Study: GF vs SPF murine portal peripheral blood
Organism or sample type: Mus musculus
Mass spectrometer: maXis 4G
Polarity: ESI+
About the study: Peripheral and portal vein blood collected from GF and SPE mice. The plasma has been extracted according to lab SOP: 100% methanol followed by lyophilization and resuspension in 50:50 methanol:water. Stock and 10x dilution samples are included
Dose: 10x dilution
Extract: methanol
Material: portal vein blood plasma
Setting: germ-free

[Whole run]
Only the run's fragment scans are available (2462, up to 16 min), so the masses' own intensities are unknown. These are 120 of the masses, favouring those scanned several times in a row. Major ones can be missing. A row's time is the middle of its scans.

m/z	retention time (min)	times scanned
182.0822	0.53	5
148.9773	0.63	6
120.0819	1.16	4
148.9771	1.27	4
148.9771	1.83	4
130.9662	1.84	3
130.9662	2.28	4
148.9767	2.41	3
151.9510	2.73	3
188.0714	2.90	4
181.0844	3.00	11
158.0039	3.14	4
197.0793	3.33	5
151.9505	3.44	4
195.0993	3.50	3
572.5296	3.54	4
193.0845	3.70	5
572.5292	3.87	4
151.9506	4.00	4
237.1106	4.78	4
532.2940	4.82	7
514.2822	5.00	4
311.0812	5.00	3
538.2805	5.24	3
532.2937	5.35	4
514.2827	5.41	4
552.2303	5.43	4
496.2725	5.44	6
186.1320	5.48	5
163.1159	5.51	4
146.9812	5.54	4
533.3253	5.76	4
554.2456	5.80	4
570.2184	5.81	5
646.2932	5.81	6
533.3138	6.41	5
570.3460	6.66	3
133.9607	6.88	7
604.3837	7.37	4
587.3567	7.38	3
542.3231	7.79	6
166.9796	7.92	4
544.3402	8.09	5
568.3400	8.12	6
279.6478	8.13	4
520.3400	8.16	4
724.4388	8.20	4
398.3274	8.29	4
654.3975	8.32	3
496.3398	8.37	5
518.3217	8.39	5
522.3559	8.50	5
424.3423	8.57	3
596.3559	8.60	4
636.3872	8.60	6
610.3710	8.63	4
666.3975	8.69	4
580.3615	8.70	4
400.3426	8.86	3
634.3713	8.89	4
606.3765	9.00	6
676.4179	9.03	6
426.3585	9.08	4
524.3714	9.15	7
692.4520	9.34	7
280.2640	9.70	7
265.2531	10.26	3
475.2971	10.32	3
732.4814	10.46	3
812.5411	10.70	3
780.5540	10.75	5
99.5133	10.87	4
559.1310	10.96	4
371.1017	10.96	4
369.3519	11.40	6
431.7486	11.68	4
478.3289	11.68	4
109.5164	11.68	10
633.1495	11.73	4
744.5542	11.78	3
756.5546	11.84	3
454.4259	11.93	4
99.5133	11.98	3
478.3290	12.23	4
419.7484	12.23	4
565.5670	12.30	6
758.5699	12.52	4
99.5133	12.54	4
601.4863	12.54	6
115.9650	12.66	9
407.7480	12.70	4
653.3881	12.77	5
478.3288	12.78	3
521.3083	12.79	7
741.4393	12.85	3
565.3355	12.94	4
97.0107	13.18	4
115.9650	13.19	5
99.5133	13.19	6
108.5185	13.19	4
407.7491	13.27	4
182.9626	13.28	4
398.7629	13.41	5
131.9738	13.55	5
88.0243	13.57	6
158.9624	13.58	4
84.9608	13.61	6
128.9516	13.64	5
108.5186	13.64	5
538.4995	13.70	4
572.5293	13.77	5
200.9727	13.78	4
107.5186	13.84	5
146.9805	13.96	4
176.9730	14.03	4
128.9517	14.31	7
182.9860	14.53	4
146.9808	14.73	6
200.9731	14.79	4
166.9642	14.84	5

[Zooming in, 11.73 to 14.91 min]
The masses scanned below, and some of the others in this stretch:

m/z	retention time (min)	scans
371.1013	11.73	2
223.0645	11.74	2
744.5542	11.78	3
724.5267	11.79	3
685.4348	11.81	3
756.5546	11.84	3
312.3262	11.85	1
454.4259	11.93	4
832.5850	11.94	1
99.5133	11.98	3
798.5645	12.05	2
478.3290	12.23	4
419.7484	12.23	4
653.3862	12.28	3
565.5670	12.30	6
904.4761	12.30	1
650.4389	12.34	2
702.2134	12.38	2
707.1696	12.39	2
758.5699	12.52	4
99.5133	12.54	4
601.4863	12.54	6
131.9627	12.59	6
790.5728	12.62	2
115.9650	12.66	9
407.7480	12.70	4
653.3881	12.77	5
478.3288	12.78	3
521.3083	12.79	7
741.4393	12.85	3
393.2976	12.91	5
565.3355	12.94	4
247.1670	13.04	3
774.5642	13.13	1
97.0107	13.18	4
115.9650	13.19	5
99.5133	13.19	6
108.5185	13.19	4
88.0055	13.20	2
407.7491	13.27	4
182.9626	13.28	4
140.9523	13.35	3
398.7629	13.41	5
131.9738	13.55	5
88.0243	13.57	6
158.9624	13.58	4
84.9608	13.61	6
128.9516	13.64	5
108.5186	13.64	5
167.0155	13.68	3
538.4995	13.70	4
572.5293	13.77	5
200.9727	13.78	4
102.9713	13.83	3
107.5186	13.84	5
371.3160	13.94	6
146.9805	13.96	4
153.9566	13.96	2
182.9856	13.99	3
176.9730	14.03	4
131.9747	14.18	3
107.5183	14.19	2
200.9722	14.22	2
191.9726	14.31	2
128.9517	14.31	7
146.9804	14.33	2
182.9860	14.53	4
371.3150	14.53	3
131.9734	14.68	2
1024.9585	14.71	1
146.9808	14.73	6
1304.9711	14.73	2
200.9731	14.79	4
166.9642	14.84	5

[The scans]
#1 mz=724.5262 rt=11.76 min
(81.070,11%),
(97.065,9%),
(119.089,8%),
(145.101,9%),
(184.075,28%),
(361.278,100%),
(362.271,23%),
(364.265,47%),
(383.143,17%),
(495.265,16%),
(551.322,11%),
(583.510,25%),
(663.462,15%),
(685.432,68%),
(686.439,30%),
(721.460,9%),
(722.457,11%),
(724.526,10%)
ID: Fragment formulas: 583.510 C39H67O3+, 362.271 C22H36NO3+, 184.075 C5H15NO4P+. The ion is C41H75NO7P+.

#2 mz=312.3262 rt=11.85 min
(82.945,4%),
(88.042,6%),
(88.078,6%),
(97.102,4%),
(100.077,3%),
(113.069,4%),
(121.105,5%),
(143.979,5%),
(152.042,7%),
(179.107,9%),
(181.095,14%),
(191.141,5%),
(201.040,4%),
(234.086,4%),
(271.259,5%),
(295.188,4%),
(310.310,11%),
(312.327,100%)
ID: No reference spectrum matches. No formula scored well.

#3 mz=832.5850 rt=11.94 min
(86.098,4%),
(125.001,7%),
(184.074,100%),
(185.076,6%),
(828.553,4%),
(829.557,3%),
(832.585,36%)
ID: Fragments: 184.074 C5H15NO4P+, 125.001 C2H6O4P+. phosphatidylcholine; PC 40:7; C48H82NO8P; [M+H]+.

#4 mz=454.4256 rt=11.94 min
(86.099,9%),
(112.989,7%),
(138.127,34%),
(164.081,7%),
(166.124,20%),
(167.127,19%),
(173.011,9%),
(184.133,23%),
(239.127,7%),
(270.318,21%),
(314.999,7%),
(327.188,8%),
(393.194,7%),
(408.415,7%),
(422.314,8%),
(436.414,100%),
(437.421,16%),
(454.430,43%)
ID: Fragments: 436.414 C28H54NO2+, 270.318 C18H40N+, 184.133 C10H18NO2+, 166.124 C10H16NO+. The ion is C28H56NO3+.
Structure candidates for C28H55NO3 [M+H]+, most likely first:
  4% 4-(didodecylamino)-4-oxobutanoic acid, CCCCCCCCCCCCN(CCCCCCCCCCCC)C(=O)CCC(=O)O
  4% 10-(octadecylamino)-10-oxodecanoic acid, CCCCCCCCCCCCCCCCCCNC(=O)CCCCCCCCC(=O)O
  92% none of these

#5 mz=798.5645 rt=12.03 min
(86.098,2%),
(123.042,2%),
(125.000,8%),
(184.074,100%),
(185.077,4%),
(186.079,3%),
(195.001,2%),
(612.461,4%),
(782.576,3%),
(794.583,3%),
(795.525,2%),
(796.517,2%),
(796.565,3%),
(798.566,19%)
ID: C44H81NO9P+; most likely C44H80NO9P as [M+H]+. No structure assigned. This scan alone may not settle the call.

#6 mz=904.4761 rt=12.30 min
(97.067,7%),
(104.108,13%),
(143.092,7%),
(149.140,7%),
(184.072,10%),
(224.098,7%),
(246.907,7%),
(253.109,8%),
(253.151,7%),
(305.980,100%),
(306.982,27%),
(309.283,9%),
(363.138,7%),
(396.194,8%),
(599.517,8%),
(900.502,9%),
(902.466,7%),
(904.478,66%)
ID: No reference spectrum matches. No formula scored well.

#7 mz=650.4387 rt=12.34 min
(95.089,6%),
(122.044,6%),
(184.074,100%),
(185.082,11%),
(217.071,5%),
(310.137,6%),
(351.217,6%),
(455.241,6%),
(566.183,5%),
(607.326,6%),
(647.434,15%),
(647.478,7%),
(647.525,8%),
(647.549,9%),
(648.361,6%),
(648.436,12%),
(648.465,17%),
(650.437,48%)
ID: Fragment formulas: 185.082 C9H13O4+, 184.074 C5H15NO4P+. Probably PC 25:1;O, C33H64NO9P, as [M+H]+.

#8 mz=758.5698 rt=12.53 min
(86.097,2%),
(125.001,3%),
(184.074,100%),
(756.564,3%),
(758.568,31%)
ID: Fragments are those of a phosphatidylcholine. Mass fits PC 34:2, C42H80NO8P, as [M+H]+.

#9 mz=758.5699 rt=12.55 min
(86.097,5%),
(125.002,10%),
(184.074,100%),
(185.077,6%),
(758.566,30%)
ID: Fragment formulas: 184.074 C5H15NO4P+, 86.097 C5H12N+. [M+H]+ of PC 34:2, C42H80NO8P (rule-based lipid annotation).

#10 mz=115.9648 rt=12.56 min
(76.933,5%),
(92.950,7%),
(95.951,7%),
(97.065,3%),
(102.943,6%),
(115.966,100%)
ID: Likely inorganic or metal-containing ion.

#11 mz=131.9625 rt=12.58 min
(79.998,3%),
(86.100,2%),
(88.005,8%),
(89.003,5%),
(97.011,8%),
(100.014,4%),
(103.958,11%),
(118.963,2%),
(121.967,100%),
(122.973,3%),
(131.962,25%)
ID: Likely inorganic or metal-containing ion.

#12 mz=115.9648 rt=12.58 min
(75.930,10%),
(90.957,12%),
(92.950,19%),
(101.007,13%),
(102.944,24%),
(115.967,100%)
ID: Likely inorganic or metal-containing ion. This scan alone may not settle the call.

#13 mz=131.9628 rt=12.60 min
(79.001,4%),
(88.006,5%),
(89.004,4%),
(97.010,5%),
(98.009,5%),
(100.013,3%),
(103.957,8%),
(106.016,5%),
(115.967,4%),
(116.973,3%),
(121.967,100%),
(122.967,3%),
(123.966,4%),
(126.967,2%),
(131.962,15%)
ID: Likely inorganic or metal-containing ion.

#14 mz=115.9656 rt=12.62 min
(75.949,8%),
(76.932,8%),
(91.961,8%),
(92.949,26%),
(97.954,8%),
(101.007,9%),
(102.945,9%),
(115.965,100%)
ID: Likely inorganic or metal-containing ion. This scan alone may not settle the call.

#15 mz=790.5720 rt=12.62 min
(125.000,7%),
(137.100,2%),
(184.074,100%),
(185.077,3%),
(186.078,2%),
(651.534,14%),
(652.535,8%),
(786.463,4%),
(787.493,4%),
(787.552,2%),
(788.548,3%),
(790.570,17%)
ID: Assigned product ions: 184.074 C5H15NO4P+, 125.000 C2H6O4P+. Level 3: PC O-38:7 | C46H80NO7P | [M+H]+.

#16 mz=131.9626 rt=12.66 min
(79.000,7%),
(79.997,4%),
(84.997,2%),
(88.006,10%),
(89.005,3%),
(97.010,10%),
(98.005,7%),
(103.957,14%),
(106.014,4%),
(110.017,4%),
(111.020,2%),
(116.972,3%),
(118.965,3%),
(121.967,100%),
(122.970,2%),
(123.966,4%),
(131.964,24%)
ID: Likely inorganic or metal-containing ion.

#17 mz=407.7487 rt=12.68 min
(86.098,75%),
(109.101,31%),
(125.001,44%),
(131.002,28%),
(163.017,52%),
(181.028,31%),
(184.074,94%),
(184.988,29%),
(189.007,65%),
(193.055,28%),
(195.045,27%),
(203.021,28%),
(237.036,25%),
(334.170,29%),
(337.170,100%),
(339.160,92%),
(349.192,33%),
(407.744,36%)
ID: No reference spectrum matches. No formula scored well.

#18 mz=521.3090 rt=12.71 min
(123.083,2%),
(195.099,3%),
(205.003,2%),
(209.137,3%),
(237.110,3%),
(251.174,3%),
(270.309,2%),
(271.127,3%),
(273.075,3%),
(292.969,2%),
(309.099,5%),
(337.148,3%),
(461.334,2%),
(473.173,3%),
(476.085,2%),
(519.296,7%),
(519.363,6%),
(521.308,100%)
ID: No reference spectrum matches. No formula scored well.

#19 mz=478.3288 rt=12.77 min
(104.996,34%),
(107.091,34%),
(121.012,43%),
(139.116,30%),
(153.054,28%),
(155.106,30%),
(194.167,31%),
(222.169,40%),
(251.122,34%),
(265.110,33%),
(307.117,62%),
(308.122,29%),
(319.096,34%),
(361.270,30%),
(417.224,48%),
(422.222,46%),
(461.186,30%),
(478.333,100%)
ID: Best ion formula, uncertain: C24H49NO6P+. This scan alone may not settle the call.

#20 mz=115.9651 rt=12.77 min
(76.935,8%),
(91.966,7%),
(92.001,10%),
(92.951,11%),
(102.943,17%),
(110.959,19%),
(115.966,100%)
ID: Likely inorganic or metal-containing ion. This scan alone may not settle the call.

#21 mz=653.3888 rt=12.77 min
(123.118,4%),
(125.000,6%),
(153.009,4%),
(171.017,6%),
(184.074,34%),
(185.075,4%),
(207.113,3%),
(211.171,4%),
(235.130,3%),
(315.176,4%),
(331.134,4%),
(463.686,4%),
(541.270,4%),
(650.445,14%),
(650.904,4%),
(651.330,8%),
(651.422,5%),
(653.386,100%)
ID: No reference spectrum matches. No formula scored well.

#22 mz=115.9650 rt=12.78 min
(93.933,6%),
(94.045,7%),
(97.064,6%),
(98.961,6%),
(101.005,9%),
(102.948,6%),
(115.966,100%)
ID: Likely inorganic or metal-containing ion. This scan alone may not settle the call.

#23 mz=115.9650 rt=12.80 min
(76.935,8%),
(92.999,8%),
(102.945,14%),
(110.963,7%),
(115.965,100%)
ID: Likely inorganic or metal-containing ion. This scan alone may not settle the call.

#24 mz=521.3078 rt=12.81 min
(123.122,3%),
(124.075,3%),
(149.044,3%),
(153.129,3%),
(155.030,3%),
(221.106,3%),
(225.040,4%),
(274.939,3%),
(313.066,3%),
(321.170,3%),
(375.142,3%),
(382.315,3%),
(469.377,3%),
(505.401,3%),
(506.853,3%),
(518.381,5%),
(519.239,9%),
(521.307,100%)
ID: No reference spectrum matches. No formula scored well.

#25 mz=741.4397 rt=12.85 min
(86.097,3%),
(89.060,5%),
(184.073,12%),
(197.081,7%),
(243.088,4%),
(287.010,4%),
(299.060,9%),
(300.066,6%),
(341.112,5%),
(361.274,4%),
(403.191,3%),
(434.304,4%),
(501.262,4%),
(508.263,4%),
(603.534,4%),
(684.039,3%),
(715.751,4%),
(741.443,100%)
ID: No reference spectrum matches. No formula scored well.

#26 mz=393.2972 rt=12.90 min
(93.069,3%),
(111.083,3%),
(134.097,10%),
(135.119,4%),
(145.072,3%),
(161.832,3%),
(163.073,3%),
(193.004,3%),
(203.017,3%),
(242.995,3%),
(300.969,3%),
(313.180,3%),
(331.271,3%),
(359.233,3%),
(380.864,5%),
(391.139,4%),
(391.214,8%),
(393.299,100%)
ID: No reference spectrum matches. No formula scored well.

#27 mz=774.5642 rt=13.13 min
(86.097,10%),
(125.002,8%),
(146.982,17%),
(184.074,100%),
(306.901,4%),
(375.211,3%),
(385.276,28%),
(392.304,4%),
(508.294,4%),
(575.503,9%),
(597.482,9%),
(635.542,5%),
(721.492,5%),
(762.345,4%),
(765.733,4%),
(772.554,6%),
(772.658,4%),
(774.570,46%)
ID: Assigned product ions: 184.074 C5H15NO4P+, 86.097 C5H12N+. C42H81NO9P+; most likely C42H80NO9P as [M+H]+. No structure assigned. Class: Glycerophospholipids.

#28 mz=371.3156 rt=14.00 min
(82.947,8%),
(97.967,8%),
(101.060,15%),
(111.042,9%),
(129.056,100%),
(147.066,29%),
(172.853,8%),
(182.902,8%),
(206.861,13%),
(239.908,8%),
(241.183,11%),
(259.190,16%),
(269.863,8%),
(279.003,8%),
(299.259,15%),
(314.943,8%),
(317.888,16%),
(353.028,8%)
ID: Assigned ions: 147.066 C6H11O4+, 129.056 C6H9O3+, 101.060 C5H9O2+. The ion is C22H43O4+.

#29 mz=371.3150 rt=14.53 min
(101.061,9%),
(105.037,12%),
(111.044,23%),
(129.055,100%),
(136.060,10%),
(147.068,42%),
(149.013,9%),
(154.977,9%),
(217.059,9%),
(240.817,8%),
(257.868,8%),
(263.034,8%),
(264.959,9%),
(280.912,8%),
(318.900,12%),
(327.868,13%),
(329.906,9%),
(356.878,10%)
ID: Assigned ions: 129.055 C6H9O3+, 111.044 C6H7O2+. The ion is C22H43O4+.

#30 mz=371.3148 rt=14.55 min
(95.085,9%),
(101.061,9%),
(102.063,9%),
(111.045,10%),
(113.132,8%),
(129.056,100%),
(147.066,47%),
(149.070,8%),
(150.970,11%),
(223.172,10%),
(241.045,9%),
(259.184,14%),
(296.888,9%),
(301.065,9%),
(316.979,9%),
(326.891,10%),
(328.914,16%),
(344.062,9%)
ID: The ion is C22H43O4+.

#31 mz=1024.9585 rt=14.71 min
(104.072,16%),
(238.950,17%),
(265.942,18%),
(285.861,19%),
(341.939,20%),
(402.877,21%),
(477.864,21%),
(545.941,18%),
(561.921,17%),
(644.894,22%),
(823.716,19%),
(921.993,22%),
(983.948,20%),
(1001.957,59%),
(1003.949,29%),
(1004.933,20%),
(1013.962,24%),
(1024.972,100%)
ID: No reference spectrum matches. No formula scored well.

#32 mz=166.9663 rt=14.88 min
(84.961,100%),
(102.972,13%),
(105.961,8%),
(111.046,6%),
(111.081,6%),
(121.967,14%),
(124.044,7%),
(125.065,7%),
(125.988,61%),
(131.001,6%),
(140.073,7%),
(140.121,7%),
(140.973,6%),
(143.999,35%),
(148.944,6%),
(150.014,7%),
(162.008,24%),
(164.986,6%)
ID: Likely inorganic or metal-containing ion.

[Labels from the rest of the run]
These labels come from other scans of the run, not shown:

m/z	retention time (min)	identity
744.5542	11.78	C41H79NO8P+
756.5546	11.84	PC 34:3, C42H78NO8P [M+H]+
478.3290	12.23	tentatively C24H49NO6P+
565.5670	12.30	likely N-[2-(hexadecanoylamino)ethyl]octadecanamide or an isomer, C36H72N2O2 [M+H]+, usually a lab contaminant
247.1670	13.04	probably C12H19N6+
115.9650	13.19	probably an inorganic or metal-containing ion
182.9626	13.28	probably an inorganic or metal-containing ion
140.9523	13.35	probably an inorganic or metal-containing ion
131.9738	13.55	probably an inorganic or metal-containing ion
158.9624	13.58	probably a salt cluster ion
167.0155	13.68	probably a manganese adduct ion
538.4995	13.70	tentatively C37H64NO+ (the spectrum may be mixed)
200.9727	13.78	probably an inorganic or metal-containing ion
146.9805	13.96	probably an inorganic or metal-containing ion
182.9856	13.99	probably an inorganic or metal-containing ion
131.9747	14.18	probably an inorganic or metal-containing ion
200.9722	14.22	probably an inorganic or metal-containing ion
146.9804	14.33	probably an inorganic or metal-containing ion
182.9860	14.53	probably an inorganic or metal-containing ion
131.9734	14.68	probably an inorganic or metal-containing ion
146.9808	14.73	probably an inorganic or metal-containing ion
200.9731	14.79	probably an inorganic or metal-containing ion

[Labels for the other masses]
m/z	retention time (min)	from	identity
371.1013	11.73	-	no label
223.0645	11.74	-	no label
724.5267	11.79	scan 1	C41H75NO7P+
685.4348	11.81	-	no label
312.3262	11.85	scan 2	no label
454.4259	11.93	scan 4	C28H56NO3+
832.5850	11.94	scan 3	PC 40:7, C48H82NO8P [M+H]+
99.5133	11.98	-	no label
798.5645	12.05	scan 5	probably C44H80NO9P [M+H]+
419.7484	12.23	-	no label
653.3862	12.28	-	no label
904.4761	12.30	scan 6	no label
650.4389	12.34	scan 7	likely PC 25:1;O, C33H64NO9P [M+H]+
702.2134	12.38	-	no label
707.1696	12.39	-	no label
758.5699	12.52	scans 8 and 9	PC 34:2, C42H80NO8P [M+H]+
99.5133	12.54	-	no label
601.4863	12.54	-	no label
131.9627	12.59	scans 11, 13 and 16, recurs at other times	probably an inorganic or metal-containing ion (perhaps background, or a peak's tail)
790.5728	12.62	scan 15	PC O-38:7, C46H80NO7P [M+H]+
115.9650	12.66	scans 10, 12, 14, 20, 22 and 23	probably an inorganic or metal-containing ion
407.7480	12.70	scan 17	no label
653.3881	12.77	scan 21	no label
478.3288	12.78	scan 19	tentatively C24H49NO6P+
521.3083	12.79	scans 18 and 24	no label
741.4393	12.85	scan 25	no label
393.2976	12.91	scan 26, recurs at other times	no label (perhaps background, or a peak's tail)
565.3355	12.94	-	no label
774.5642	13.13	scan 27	probably C42H80NO9P [M+H]+
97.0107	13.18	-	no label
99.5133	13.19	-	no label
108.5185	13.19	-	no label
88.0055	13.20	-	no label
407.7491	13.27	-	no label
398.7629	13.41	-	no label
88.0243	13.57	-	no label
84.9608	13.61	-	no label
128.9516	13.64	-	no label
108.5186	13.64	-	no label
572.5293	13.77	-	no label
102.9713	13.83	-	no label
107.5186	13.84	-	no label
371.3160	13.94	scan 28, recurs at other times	C22H43O4+ (perhaps background, or a peak's tail)
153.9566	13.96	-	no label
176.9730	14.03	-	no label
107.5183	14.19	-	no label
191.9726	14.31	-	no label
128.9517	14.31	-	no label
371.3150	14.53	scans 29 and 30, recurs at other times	C22H43O4+ (perhaps background, or a peak's tail)
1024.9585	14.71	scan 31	no label
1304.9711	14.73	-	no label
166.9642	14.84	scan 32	probably an inorganic or metal-containing ion